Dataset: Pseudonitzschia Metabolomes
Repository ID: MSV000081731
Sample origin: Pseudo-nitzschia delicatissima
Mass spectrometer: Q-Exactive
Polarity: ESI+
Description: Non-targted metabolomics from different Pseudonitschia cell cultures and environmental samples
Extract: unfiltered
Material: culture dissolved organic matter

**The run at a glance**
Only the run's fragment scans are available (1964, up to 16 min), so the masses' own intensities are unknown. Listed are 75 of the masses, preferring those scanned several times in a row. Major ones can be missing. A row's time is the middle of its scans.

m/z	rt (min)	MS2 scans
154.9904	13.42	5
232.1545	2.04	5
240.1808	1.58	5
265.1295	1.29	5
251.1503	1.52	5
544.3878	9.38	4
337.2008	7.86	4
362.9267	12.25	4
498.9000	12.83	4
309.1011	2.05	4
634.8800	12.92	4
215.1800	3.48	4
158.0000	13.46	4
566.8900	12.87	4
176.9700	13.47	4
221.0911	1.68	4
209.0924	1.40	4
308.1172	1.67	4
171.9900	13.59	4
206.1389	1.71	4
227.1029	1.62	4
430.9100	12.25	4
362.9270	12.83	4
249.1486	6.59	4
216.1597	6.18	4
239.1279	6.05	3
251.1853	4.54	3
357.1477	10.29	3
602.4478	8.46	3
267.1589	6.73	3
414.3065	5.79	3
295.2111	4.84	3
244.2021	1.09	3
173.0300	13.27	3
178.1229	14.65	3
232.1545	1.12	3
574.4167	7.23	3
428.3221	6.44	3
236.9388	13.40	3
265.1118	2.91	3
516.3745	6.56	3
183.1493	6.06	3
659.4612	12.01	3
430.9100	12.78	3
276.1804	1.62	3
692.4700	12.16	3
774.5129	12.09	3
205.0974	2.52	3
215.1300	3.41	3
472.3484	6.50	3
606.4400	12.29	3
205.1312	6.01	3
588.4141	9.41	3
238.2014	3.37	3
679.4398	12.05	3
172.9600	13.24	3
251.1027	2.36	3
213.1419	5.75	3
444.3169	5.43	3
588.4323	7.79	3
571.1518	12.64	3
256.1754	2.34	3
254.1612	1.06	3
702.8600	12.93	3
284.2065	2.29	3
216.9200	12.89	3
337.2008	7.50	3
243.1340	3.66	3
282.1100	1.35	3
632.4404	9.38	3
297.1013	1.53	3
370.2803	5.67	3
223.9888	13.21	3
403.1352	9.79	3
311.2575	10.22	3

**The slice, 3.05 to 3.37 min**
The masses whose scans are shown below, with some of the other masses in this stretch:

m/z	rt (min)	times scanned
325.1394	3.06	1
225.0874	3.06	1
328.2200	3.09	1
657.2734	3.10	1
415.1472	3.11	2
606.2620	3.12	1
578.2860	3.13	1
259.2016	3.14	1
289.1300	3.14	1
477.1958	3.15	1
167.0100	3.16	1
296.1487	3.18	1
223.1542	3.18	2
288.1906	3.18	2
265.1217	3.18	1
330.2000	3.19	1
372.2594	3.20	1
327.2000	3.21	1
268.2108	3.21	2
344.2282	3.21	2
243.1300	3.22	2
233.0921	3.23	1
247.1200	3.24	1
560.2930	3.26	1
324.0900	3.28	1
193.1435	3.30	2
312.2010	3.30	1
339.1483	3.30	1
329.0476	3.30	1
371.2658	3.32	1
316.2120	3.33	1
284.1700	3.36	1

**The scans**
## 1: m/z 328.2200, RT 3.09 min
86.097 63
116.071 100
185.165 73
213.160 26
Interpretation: Fragments with one fitting formula: 116.071 C5H10NO2+, 86.097 C5H12N+. No formula scored well. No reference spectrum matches.

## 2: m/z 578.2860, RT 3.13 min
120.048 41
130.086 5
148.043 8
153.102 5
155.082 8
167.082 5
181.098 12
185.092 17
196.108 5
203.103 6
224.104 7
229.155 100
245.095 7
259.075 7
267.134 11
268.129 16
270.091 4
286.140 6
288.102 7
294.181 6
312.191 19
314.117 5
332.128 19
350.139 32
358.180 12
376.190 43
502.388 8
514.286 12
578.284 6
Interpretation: Best ion formula, uncertain: C24H44N5O9S+. Confidence 0.59.
Fragment ions: 120.048 C4H10NOS+; 130.086 C6H12NO2+; 148.043 C5H10NO2S+; 153.102 C8H13N2O+; 155.082 C7H11N2O2+; 167.082 C8H11N2O2+; 181.098 C9H13N2O2+; 185.092 C8H13N2O3+; 196.108 C9H14N3O2+; 203.103 C8H15N2O4+; 224.104 C10H14N3O3+; 229.155 C11H21N2O3+; 267.134 C13H19N2O4+; 268.129 C12H18N3O4+; 286.140 C12H20N3O5+; 294.181 C15H24N3O3+; 332.128 C13H22N3O5S+; 350.139 C13H24N3O6S+; 358.180 C16H28N3O4S+; 376.190 C16H30N3O5S+; 514.286 C23H40N5O8+; 578.284 C24H44N5O9S+ precursor

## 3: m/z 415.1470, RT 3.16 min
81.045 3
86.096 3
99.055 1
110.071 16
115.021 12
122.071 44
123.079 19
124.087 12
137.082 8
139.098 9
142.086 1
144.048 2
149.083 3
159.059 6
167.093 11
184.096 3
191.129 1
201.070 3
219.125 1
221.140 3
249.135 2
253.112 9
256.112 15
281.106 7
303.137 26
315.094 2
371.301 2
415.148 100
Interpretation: Fragments with one fitting formula: 167.093 C7H11N4O+, 149.083 C7H9N4+, 139.098 C6H11N4+, 137.082 C6H9N4+, 124.087 C6H10N3+, 122.071 C6H8N3+, 110.071 C5H8N3+, 86.096 C5H12N+, 81.045 C4H5N2+. Formula candidates: C17H27N4O4S2+ 0.25. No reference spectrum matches.

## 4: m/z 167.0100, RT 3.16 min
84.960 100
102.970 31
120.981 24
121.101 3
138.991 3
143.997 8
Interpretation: Likely calcium adduct ion: CaC3H8N2O2Na+. Confidence 0.86.

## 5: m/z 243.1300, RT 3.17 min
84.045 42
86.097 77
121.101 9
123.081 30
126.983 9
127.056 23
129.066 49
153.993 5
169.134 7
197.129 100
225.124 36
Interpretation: Fragments with one fitting formula: 86.097 C5H12N+. No formula scored well. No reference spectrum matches.

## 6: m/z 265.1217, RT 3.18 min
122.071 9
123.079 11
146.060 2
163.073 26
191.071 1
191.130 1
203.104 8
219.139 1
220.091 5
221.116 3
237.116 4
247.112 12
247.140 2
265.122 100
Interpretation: Best ion formula, uncertain: C18H17O2+. This spectrum alone may not be enough to confirm it.

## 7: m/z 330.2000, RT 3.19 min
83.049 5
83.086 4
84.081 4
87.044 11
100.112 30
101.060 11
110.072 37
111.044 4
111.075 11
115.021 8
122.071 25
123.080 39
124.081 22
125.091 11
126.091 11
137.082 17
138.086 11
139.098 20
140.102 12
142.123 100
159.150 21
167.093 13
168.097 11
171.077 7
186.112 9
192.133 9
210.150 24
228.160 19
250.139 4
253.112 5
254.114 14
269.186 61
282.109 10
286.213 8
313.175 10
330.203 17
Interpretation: Fragments with one fitting formula: 167.093 C7H11N4O+, 159.150 C8H19N2O+, 142.123 C8H16NO+, 139.098 C6H11N4+, 137.082 C6H9N4+, 126.091 C7H12NO+, 123.080 C8H11O+, 122.071 C6H8N3+, 110.072 C5H8N3+, 101.060 C5H9O2+, 100.112 C6H14N+, 87.044 C4H7O2+. No formula scored well. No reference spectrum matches.

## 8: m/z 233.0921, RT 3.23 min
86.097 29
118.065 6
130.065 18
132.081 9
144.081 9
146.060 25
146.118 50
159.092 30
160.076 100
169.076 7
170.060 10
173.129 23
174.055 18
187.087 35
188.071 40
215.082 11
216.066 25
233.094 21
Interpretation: Likely formula C12H12N2O3 ([M+H]+, ion C12H13N2O3+). Confidence 0.75.
Fragment ions: 118.065 C8H8N+; 130.065 C9H8N+; 132.081 C9H10N+; 144.081 C10H10N+; 146.060 C9H8NO+; 159.092 C10H11N2+; 160.076 C10H10NO+; 169.076 C11H9N2+; 170.060 C11H8NO+; 174.055 C10H8NO2+; 187.087 C11H11N2O+; 188.071 C11H10NO2+; 215.082 C12H11N2O2+; 216.066 C12H10NO3+; 233.094 C12H13N2O3+ precursor
Chance of each structure for C12H12N2O3 [M+H]+: 13% 1-formyl-d-tryptophan, NC(Cc1cn(C=O)c2ccccc12)C(=O)O; 10% O=CNC(Cc1c[nH]c2ccccc12)C(=O)O; 77% something else

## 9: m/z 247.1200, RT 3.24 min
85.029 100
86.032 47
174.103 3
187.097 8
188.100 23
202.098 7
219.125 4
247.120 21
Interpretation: Best ion formula, uncertain: C12H15N4O2+. A better scan would help confirm this. Confidence 0.81.
Fragment ions: 85.029 C4H5O2+; 202.098 C11H12N3O+; 247.120 C12H15N4O2+ precursor

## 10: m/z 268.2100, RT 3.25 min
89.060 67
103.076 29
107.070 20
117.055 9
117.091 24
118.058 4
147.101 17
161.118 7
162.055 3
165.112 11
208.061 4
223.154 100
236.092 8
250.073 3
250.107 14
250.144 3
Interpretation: Fragments with one fitting formula: 107.070 C4H11O3+. No formula scored well. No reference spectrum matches.

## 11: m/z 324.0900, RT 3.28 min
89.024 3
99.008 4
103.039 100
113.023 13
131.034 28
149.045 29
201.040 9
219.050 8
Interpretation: Formula candidates: C15H18NO5S+ 0.63; C9H19NNaO10+ 0.37. If right, neutral C15H17NO5S, [M+H]+. Under C15H18NO5S+: assigned ions: 149.045 C5H9O5+, 131.034 C5H7O4+, 113.023 C5H5O3+, 103.039 C4H7O3+, 99.008 C4H3O3+. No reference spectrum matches.

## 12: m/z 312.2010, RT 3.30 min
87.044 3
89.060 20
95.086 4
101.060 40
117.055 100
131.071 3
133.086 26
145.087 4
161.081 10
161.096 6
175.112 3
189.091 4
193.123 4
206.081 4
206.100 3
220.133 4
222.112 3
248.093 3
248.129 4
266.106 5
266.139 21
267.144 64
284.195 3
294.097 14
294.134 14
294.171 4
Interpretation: Likely formula C13H26O7 ([M+NH4]+, ion C13H30NO7+). Confidence 0.85.
Fragment ions: 89.060 C4H9O2+; 101.060 C5H9O2+; 117.055 C5H9O3+; 133.086 C6H13O3+; 161.081 C7H13O4+; 161.096 C11H13O+; 267.144 C11H23O7+
Chance of each structure for C13H26O7 [M+NH4]+: 8% CCOCCOCCOCCOCCOCC(=O)OC; 7% CCOC(=O)CCOCCOCCOCCOCCO; 85% something else

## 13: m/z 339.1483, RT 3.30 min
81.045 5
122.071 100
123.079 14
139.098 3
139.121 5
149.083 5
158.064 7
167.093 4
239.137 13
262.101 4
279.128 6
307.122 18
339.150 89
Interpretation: Best ion formula, uncertain: C15H23N4O3S+. Confidence 0.51.
Fragment ions: 81.045 C4H5N2+; 122.071 C6H8N3+; 123.079 C6H9N3+•; 149.083 C7H9N4+; 158.064 C7H12NOS+; 167.093 C7H11N4O+; 279.128 C13H19N4OS+; 307.122 C14H19N4O2S+; 339.150 C15H23N4O3S+ precursor

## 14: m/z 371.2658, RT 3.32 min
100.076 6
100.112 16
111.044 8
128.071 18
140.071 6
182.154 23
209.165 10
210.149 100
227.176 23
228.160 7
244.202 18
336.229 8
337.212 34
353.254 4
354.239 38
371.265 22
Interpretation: Likely N'-[6-[(6-amino-6-oxohexanoyl)amino]hexyl]hexanediamide, NC(=O)CCCCC(=O)NCCCCCCNC(=O)CCCCC(N)=O (C18H34N4O4, [M+H]+). Confidence 0.76.
Fragment ions: 100.076 C5H10NO+ (*CCCCC(N)=O); 100.112 C6H14N+; 111.044 C6H7O2+; 128.071 C6H10NO2+ (*C(=O)CCCCC(N)=O); 140.071 C7H10NO2+; 182.154 C11H20NO+; 209.165 C12H21N2O+; 210.149 C12H20NO2+; 227.176 C12H23N2O2+ (*CCCCCCNC(=O)CCCCC(N)=O); 228.160 C12H22NO3+; 244.202 C12H26N3O2+ (*NCCCCCCNC(=O)CCCCC(N)=O); 336.229 C18H30N3O3+; 354.239 C18H32N3O4+; 371.265 C18H35N4O4+ precursor
Chance of each structure for C18H34N4O4 [M+H]+: 76% N'-[6-[(6-amino-6-oxohexanoyl)amino]hexyl]hexanediamide, NC(=O)CCCCC(=O)NCCCCCCNC(=O)CCCCC(N)=O; 24% something else

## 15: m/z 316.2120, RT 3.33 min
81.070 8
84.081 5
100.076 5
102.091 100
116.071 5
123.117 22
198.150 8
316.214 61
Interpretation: Likely formula C16H29NO5 ([M+H]+, ion C16H30NO5+). Confidence 0.89. Likely class: Fatty Acyls.
Fragment ions: 81.070 C6H9+; 84.081 C5H10N+; 100.076 C5H10NO+; 102.091 C5H12NO+; 116.071 C5H10NO2+; 123.117 C9H15+; 198.150 C11H20NO2+; 316.214 C16H30NO5+ precursor
Chance of each structure for C16H29NO5 [M+H]+: 11% COC(=O)CCC(=O)OCCN1C(C)(C)CC(O)CC1(C)C; 3% CC1(C)CC(OC(=O)CCCC(=O)O)CC(C)(C)N1CCO (in silico); 3% COC(=O)CCC(=O)OC1CC(C)(C)N(CCO)C(C)(C)C1 (in silico); 83% something else

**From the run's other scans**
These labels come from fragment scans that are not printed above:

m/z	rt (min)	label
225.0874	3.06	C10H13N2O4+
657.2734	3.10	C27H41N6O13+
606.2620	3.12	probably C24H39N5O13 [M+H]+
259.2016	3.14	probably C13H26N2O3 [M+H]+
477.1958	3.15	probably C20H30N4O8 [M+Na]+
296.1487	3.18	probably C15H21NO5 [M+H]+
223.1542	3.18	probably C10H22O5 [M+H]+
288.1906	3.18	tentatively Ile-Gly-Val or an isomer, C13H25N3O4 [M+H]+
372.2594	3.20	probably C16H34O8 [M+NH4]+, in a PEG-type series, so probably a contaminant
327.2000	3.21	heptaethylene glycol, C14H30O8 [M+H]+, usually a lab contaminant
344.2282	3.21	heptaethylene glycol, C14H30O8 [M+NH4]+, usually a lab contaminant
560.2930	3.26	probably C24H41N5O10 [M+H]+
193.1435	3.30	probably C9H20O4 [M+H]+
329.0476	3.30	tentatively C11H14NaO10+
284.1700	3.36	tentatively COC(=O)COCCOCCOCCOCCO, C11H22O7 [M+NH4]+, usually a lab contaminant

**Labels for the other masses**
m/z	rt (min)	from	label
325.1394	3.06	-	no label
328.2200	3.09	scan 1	no label
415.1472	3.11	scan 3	no label
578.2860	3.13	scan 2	tentatively C24H44N5O9S+
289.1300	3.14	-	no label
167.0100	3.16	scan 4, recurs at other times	probably a calcium adduct ion (perhaps background, or a peak's tail)
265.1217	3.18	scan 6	tentatively C18H17O2+
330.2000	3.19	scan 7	no label
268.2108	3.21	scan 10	no label
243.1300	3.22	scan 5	no label
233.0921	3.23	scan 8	probably C12H12N2O3 [M+H]+
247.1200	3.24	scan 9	tentatively C12H15N4O2+
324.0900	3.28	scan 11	no label
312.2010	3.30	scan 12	probably C13H26O7 [M+NH4]+
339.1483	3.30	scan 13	tentatively C15H23N4O3S+
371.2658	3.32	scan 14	likely N'-[6-[(6-amino-6-oxohexanoyl)amino]hexyl]hexanediamide, C18H34N4O4 [M+H]+, usually a lab contaminant
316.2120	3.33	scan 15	probably C16H29NO5 [M+H]+